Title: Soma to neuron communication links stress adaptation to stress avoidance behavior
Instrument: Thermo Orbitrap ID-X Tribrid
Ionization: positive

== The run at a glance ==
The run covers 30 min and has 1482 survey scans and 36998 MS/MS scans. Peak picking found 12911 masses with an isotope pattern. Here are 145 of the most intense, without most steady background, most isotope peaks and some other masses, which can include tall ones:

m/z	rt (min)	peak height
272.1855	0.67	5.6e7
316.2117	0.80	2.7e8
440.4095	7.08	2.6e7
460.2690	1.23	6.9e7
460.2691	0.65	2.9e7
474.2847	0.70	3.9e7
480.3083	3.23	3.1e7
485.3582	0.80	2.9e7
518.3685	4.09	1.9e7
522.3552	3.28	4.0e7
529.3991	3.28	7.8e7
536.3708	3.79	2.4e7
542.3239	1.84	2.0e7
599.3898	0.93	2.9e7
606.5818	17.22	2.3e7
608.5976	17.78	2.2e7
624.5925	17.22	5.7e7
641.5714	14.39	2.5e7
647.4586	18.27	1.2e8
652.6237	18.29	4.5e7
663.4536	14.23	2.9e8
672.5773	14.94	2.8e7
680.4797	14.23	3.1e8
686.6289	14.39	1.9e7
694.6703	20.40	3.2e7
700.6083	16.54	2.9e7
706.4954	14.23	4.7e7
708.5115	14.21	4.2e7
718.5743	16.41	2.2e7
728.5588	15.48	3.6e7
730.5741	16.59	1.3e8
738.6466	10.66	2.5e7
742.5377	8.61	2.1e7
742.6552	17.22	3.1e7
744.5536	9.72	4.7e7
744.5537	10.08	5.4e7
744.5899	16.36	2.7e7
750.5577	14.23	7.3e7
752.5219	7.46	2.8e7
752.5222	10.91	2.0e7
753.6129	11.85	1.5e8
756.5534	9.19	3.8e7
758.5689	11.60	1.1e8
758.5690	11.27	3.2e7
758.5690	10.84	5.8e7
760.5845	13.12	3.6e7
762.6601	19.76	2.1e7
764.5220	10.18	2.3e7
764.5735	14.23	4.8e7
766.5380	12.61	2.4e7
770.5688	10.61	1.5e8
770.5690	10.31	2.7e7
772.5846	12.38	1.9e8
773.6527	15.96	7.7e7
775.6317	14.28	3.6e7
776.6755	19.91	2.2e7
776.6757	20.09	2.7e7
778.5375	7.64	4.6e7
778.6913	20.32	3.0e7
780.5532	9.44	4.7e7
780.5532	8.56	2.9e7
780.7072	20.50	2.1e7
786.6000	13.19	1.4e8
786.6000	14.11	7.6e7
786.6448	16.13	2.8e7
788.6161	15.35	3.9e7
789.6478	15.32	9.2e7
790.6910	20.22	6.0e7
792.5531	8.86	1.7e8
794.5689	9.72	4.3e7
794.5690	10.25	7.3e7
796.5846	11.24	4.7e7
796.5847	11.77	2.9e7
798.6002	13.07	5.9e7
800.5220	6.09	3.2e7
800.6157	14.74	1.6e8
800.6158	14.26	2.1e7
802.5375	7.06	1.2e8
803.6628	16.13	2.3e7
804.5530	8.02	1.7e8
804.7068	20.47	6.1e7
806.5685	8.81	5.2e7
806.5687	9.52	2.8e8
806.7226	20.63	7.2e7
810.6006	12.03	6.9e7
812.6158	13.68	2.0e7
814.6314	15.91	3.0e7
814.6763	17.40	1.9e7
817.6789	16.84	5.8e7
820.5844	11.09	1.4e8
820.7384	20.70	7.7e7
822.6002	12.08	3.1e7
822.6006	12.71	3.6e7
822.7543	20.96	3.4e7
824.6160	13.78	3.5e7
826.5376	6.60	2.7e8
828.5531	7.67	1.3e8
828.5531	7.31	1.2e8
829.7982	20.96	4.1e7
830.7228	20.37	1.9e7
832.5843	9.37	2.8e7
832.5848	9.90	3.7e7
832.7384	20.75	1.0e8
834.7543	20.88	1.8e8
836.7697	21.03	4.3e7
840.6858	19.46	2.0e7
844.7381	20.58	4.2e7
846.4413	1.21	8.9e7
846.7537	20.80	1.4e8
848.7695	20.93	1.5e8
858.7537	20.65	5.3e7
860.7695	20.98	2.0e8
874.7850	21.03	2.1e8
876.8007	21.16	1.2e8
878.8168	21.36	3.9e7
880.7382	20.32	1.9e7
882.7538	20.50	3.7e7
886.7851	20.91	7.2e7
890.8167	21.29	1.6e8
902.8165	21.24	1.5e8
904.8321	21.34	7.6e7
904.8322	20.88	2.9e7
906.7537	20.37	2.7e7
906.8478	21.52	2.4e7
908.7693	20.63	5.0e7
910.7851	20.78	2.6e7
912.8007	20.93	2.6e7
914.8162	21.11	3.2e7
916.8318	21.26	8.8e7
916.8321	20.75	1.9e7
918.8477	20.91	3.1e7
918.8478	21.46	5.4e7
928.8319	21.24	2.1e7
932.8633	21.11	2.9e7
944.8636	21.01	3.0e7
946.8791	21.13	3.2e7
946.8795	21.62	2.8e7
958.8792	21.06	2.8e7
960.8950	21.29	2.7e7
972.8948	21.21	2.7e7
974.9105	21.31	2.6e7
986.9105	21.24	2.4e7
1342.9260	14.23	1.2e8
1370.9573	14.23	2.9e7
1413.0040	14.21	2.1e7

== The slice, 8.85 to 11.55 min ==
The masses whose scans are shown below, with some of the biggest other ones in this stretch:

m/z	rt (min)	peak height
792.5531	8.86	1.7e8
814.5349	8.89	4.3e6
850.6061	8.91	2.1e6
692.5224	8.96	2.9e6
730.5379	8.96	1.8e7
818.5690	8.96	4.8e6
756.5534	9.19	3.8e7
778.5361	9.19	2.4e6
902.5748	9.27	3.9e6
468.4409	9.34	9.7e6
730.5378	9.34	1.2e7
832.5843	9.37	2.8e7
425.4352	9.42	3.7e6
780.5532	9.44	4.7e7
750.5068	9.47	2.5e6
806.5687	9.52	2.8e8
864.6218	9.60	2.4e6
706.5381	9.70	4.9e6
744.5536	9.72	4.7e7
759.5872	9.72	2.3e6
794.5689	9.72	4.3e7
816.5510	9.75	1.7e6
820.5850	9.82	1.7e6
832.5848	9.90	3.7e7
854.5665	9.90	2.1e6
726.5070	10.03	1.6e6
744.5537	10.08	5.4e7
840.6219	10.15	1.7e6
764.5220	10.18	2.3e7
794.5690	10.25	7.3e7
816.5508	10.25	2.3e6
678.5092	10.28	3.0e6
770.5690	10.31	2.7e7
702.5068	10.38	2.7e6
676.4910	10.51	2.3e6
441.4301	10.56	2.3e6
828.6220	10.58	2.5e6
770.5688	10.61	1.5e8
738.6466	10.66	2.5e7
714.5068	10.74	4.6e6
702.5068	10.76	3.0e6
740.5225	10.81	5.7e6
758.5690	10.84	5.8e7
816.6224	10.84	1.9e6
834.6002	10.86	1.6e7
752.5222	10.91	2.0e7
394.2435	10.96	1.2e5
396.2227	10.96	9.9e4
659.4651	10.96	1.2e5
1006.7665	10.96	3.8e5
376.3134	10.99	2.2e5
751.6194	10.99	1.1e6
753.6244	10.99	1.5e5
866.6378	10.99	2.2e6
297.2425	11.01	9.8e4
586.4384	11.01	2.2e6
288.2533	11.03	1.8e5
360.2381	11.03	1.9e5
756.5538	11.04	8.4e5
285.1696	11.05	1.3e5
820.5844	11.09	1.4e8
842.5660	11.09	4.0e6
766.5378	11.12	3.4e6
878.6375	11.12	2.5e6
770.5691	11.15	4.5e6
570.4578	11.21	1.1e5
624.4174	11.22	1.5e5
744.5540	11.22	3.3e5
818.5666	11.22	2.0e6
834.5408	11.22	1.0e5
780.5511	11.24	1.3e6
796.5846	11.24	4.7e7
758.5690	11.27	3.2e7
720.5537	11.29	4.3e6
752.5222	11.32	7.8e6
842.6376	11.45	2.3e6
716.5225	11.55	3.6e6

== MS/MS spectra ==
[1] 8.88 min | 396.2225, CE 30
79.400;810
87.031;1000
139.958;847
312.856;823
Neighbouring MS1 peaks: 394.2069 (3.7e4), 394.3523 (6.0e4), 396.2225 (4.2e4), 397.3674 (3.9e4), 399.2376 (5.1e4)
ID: Best ion formula, uncertain: C17H34NO9+. This ion alone may not settle the call. (p = 0.64)

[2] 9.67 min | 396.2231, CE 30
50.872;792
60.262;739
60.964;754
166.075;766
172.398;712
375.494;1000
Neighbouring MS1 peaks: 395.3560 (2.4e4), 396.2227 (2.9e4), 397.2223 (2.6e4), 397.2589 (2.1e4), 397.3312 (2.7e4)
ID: Best ion formula, uncertain: C17H34NO9+. This ion alone may not settle the call. Some main peaks are unassigned, so the spectrum may be mixed.

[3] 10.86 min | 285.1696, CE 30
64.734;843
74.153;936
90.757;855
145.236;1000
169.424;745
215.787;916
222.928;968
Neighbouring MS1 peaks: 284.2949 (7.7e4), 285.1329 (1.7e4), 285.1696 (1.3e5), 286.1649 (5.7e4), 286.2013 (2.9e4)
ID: Best ion formula, uncertain: C15H25O5+. This ion alone may not settle the call. Some main peaks are unassigned, so the spectrum may be mixed.

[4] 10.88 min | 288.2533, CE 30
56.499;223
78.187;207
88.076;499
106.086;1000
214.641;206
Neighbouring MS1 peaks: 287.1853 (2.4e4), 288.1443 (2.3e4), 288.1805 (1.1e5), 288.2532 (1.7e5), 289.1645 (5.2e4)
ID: Fragment formulas: 106.086 C4H12NO2+, 88.076 C4H10NO+. Likely Lauryl diethanolamide, CCCCCCCCCCCC(=O)N(CCO)CCO or a close isomer (C16H33NO3, [M+H]+). (p = 0.71).
Ranked candidates for C16H33NO3 [M+H]+: Lauryl diethanolamide, CCCCCCCCCCCC(=O)N(CCO)CCO, p=0.44 | none of these, p=0.56

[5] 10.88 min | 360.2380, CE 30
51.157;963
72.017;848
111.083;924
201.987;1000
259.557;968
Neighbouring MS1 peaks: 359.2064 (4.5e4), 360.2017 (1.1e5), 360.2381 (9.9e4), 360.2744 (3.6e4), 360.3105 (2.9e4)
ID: Best ion formula, uncertain: C18H34NO6+. This ion alone may not settle the call. Some main peaks are unassigned, so the spectrum may be mixed. The spectrum may be mixed.

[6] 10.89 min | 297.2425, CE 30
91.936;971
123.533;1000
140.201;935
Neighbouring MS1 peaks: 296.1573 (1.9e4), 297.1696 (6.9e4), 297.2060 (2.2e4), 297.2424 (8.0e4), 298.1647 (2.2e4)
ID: Best ion formula, uncertain: C18H33O3+. This scan alone may not settle the call. Some main peaks are unassigned, so the spectrum may be mixed. The spectrum may be mixed.

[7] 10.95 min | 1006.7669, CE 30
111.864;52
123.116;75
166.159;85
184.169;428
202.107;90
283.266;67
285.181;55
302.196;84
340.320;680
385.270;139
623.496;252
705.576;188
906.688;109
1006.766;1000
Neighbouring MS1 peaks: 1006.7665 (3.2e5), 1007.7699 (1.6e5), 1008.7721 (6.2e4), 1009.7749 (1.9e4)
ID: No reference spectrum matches. No confident formula. Low-mass fragments fit 166.159 C11H20N+, 123.116 C9H15+.

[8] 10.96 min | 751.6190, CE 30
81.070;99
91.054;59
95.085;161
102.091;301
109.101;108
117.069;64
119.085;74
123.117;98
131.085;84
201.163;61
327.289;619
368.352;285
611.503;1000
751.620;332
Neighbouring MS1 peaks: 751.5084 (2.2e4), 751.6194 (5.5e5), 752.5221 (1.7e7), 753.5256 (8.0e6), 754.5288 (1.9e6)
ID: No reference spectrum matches. No confident formula. Low-mass fragments fit 123.117 C9H15+, 109.101 C8H13+, 102.091 C5H12NO+, 95.085 C7H11+, 81.070 C6H9+.

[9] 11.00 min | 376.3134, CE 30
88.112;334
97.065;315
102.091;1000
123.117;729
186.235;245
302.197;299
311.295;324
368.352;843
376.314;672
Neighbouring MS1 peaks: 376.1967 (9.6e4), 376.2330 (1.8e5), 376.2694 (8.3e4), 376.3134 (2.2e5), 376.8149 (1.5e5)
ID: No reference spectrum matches. No confident formula. Low-mass fragments fit 123.117 C9H15+, 102.091 C5H12NO+, 97.065 C6H9O+, 88.112 C5H14N+. The spectrum may be mixed.

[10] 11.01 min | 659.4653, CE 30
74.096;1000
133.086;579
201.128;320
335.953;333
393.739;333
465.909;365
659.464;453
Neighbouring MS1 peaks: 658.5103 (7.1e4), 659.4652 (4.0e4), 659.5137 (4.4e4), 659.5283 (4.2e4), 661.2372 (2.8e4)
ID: Best ion formula, uncertain: C41H64NaO5+. This ion alone may not settle the call. Some main peaks are unassigned, so the spectrum may be mixed. The spectrum may be mixed.

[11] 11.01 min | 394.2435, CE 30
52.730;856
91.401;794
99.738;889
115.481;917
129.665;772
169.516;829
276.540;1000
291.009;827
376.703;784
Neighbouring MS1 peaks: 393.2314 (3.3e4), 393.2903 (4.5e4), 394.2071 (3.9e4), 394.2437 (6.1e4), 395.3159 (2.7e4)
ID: Best ion formula, uncertain: C18H36NO8+. This ion alone may not settle the call. Some main peaks are unassigned, so the spectrum may be mixed.

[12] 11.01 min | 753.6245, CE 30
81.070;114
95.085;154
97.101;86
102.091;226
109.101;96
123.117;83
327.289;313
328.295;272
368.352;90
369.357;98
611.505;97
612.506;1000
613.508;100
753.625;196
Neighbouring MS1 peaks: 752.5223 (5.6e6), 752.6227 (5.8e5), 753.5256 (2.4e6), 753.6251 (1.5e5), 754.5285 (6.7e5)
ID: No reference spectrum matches. No confident formula. Low-mass fragments fit 109.101 C8H13+, 102.091 C5H12NO+, 97.101 C7H13+, 95.085 C7H11+, 81.070 C6H9+. The spectrum may be mixed.

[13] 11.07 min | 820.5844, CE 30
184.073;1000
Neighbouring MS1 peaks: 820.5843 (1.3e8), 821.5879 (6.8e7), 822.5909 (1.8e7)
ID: Likely formula C47H82NO8P ([M+H]+, ion C47H83NO8P+). (p = 0.96)

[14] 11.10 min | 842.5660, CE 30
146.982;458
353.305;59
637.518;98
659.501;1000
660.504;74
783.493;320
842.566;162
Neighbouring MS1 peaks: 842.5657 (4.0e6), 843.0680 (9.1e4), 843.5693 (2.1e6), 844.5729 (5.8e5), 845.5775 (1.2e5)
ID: Appears at about the same time as scan 13, and together they fit one molecule, C47H82NO8P, as [M+H]+ there and [M+Na]+ here. So this ion is probably C47H82NNaO8P+.

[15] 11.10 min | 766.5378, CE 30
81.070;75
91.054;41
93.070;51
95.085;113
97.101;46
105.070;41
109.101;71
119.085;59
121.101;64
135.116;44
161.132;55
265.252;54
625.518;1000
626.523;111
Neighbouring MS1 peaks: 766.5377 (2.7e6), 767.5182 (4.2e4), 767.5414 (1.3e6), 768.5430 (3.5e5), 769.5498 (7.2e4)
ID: Peaks explained: 625.518 C41H69O4+, 109.101 C8H13+, 95.085 C7H11+, 81.070 C6H9+. [M+H]+ of PE 38:5, C43H76NO8P (rule-based lipid annotation). Sum composition; the individual chains are not resolved.

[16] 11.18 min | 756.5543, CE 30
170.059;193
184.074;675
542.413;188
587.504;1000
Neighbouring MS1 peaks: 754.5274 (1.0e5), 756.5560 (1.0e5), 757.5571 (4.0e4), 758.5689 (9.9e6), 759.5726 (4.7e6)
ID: Fragments: 587.504 C38H67O4+, 184.074 C5H15NO4P+. Likely formula C42H78NO8P ([M+H]+, ion C42H79NO8P+). (p = 0.98) Class: Glycerophospholipids.

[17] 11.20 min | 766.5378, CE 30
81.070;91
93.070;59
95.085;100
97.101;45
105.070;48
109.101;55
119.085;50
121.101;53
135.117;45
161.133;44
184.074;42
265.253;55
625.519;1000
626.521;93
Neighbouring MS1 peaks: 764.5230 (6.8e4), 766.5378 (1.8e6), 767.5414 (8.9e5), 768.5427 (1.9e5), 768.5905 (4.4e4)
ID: Fragments: 625.519 C41H69O4+, 95.085 C7H11+, 93.070 C7H9+, 81.070 C6H9+. PE 38:5, C43H76NO8P, [M+H]+; phosphatidylethanolamine by its class-specific fragments.

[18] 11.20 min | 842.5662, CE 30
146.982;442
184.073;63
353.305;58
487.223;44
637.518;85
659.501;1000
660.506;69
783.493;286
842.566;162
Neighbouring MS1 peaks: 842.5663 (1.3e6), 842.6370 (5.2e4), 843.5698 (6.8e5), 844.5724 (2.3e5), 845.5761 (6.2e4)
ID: Comes out with scan 13, and the two masses fit one molecule, C47H82NO8P, as [M+H]+ there and [M+Na]+ here. So this ion is probably C47H82NNaO8P+.

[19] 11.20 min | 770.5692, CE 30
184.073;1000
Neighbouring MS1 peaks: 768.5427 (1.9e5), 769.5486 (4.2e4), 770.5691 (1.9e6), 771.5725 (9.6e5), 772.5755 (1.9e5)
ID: Likely formula C43H80NO8P ([M+H]+, ion C43H81NO8P+). (p = 0.98) Class: Glycerophospholipids.

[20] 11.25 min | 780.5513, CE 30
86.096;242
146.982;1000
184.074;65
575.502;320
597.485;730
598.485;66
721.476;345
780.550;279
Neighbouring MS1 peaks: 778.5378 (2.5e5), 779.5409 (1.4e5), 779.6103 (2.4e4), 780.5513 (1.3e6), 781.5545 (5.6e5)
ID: Likely formula C42H80NO8P ([M+Na]+, ion C42H80NNaO8P+). (p = 0.98)

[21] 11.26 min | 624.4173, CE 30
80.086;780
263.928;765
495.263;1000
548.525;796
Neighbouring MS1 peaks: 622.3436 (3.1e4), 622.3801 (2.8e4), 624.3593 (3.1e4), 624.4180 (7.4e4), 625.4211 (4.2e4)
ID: Best ion formula, uncertain: C38H59NO4P+. This ion alone may not settle the call. Some main peaks are unassigned, so the spectrum may be mixed.

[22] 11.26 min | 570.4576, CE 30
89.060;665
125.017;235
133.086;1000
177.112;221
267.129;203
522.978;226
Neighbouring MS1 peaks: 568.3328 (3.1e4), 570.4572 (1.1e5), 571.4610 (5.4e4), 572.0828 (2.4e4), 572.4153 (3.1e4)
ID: Fragment formulas: 177.112 C8H17O4+, 133.086 C6H13O3+, 89.060 C4H9O2+. Likely formula C29H60O9 ([M+NH4]+, ion C29H64NO9+). (p = 0.91). Class: Organooxygen compounds.
Ranked candidates for C29H60O9 [M+NH4]+: CCCCCCCCCCCC(C)OCCOCCOCCOCCOCCOCCOCCOCCO, p=0.26 | CCCCCCCCCCCCCOCCOCCOCCOCCOCCOCCOCCOCCO, p=0.14 | CCCCCCCCCCC(CC)OCCOCCOCCOCCOCCOCCOCCOCCO (in silico), p=0.04 | CCCCCCC(CCCCCC)OCCOCCOCCOCCOCCOCCOCCOCCO (in silico), p=0.03 | none of these, p=0.53

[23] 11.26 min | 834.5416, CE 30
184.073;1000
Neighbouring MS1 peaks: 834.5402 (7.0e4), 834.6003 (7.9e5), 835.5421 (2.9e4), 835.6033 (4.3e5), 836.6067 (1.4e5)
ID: Best ion formula, uncertain: C45H82KNO8P+. The spectrum may be mixed.

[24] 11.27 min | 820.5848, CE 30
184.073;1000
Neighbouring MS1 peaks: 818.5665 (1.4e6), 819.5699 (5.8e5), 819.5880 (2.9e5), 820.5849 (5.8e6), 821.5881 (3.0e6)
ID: Ion formula C47H83NO8P+; adduct and structure open. (p = 0.99) Class: Glycerophospholipids.

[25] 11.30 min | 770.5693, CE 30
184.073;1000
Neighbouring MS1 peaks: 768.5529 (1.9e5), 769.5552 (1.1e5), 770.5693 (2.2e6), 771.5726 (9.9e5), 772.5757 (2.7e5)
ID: Likely formula C43H80NO8P ([M+H]+, ion C43H81NO8P+). (p = 0.98)

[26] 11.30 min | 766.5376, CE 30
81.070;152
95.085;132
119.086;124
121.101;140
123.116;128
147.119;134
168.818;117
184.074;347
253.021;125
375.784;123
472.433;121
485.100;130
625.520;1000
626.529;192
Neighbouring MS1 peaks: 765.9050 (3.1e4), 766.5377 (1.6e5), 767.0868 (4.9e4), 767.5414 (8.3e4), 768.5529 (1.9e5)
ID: Assigned ions: 625.520 C41H69O4+, 184.074 C5H15NO4P+, 121.101 C9H13+, 81.070 C6H9+. Ion formula C43H77NO8P+; adduct and structure open. (p = 1.00) Class: Glycerophospholipids.

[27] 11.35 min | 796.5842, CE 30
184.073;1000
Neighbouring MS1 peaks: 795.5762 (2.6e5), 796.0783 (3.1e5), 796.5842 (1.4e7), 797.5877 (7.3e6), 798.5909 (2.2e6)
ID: Elutes with scan 23, and the two masses fit one molecule, C45H82NO8P, as [M+K]+ there and [M+H]+ here. So this ion is probably C45H83NO8P+.

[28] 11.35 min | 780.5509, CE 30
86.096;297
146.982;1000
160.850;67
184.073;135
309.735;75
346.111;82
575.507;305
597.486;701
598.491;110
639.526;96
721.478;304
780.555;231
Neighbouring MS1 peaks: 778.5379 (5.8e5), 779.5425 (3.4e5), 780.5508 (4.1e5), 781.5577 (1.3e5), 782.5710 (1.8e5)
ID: Peaks explained: 721.478 C39H71NaO8P+, 146.982 C2H5NaO4P+, 86.096 C5H12N+. Ion formula C42H80NNaO8P+; adduct and structure open. (p = 0.99)

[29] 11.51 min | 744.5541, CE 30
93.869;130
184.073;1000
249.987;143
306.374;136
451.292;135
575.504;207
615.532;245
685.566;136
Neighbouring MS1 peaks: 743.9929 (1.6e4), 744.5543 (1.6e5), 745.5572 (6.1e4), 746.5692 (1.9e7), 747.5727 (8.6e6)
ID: Assigned product ions: 615.532 C40H71O4+, 575.504 C37H67O4+, 184.073 C5H15NO4P+. Best ion formula, uncertain: C41H79NO8P+. (p = 0.75)

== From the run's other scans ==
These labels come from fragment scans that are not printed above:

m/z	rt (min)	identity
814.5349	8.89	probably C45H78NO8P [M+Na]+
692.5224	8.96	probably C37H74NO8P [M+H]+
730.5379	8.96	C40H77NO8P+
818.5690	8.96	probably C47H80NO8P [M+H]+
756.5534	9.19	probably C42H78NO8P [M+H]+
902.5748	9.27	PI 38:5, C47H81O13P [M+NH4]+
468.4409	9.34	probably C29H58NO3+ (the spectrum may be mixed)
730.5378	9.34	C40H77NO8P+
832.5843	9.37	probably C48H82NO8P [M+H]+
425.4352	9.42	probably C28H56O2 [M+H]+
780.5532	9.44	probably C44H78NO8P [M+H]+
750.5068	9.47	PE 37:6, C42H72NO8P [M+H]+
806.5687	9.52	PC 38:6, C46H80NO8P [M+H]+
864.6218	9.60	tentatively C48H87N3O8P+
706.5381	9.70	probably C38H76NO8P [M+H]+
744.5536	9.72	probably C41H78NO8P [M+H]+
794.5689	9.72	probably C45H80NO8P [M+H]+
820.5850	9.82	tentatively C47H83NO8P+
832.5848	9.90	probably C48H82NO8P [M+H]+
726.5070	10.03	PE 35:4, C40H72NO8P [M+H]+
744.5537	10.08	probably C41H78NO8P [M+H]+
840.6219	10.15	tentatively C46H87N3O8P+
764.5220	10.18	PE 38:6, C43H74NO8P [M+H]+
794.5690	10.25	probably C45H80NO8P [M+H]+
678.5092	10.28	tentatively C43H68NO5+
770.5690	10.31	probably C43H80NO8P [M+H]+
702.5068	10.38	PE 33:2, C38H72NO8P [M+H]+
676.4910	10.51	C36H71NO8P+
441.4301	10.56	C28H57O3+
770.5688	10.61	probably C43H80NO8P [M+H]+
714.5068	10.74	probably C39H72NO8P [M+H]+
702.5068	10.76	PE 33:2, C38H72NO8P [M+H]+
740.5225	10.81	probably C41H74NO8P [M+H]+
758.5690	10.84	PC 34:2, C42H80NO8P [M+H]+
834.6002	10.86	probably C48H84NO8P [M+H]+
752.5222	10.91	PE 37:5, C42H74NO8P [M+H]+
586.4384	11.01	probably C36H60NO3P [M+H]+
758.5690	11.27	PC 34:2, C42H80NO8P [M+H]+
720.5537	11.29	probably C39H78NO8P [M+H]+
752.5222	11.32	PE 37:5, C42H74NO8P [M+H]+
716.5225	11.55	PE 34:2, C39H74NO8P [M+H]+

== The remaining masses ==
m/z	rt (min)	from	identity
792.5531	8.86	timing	probably [M+H]+ of the molecule that gives 814.5349 (C45H78NO8P)
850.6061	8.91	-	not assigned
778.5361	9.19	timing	probably [M+Na]+ of the molecule that gives 756.5534 (C42H78NO8P)
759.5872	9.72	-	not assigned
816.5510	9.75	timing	probably [M+Na]+ of the molecule that gives 794.5689 (C45H80NO8P)
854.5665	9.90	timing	probably [M+Na]+ of the molecule that gives 832.5848 (C48H82NO8P)
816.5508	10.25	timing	probably [M+Na]+ of the molecule that gives 794.5690 (C45H80NO8P)
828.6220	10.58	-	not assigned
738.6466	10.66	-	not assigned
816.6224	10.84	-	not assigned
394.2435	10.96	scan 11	tentatively C18H36NO8+ (the spectrum may be mixed)
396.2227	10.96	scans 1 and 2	tentatively C17H34NO9+
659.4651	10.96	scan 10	tentatively C41H64NaO5+ (the spectrum may be mixed)
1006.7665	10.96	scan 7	not assigned
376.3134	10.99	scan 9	not assigned
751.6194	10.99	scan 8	not assigned
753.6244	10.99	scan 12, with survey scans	probably an isotope peak of 751.6194
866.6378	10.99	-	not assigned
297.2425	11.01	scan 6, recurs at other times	tentatively C18H33O3+ (the spectrum may be mixed) (perhaps background, or a peak's tail)
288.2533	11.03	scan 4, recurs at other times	likely Lauryl diethanolamide or an isomer, C16H33NO3 [M+H]+, usually a lab contaminant (perhaps background, or a peak's tail)
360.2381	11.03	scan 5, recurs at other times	tentatively C18H34NO6+ (the spectrum may be mixed) (perhaps background, or a peak's tail)
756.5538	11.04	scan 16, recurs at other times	probably C42H78NO8P [M+H]+ (perhaps background, or a peak's tail)
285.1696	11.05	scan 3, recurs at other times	tentatively C15H25O5+ (the spectrum may be mixed) (perhaps background, or a peak's tail)
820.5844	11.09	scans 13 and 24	probably C47H82NO8P [M+H]+
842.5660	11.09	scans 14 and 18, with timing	probably [M+Na]+ of the molecule that gives 820.5844 (C47H82NO8P)
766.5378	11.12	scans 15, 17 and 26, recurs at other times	PE 38:5, C43H76NO8P [M+H]+ (perhaps background, or a peak's tail)
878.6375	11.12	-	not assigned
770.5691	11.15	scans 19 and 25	probably C43H80NO8P [M+H]+
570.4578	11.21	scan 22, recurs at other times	probably C29H60O9 [M+NH4]+ (perhaps background, or a peak's tail)
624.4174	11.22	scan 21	tentatively C38H59NO4P+ (the spectrum may be mixed)
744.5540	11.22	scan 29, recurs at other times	tentatively C41H79NO8P+ (perhaps background, or a peak's tail)
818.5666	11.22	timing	probably [M+Na]+ of the molecule that gives 796.5846 (tentatively C45H82NO8P)
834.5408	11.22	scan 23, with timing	probably [M+K]+ of the molecule that gives 796.5846 (tentatively C45H82NO8P)
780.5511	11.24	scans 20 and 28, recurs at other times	probably C42H80NO8P [M+Na]+ (perhaps background, or a peak's tail)
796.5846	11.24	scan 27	tentatively C45H83NO8P+, which with 818.5666 and 834.5408 fits [M+H]+ of C45H82NO8P
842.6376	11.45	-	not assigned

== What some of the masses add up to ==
- At 8.89 min, 2 masses probably come from one molecule, C45H78NO8P: 814.5349 [M+Na]+ and 792.5531 [M+H]+.
- At 9.19 min, 2 masses probably come from one molecule, C42H78NO8P: 756.5534 [M+H]+ and 778.5361 [M+Na]+.
- At 9.72 min, 2 masses probably come from one molecule, C45H80NO8P: 794.5689 [M+H]+ and 816.5510 [M+Na]+.
- At 9.90 min, 2 masses probably come from one molecule, C48H82NO8P: 832.5848 [M+H]+ and 854.5665 [M+Na]+.
- At 10.25 min, 2 masses probably come from one molecule, C45H80NO8P: 794.5690 [M+H]+ and 816.5508 [M+Na]+.
- At 11.09 min, 2 masses probably come from one molecule, C47H82NO8P: 820.5844 [M+H]+ and 842.5660 [M+Na]+.
- At 11.24 min, 3 masses probably come from one molecule, C45H82NO8P: 796.5846 [M+H]+, 818.5666 [M+Na]+ and 834.5408 [M+K]+.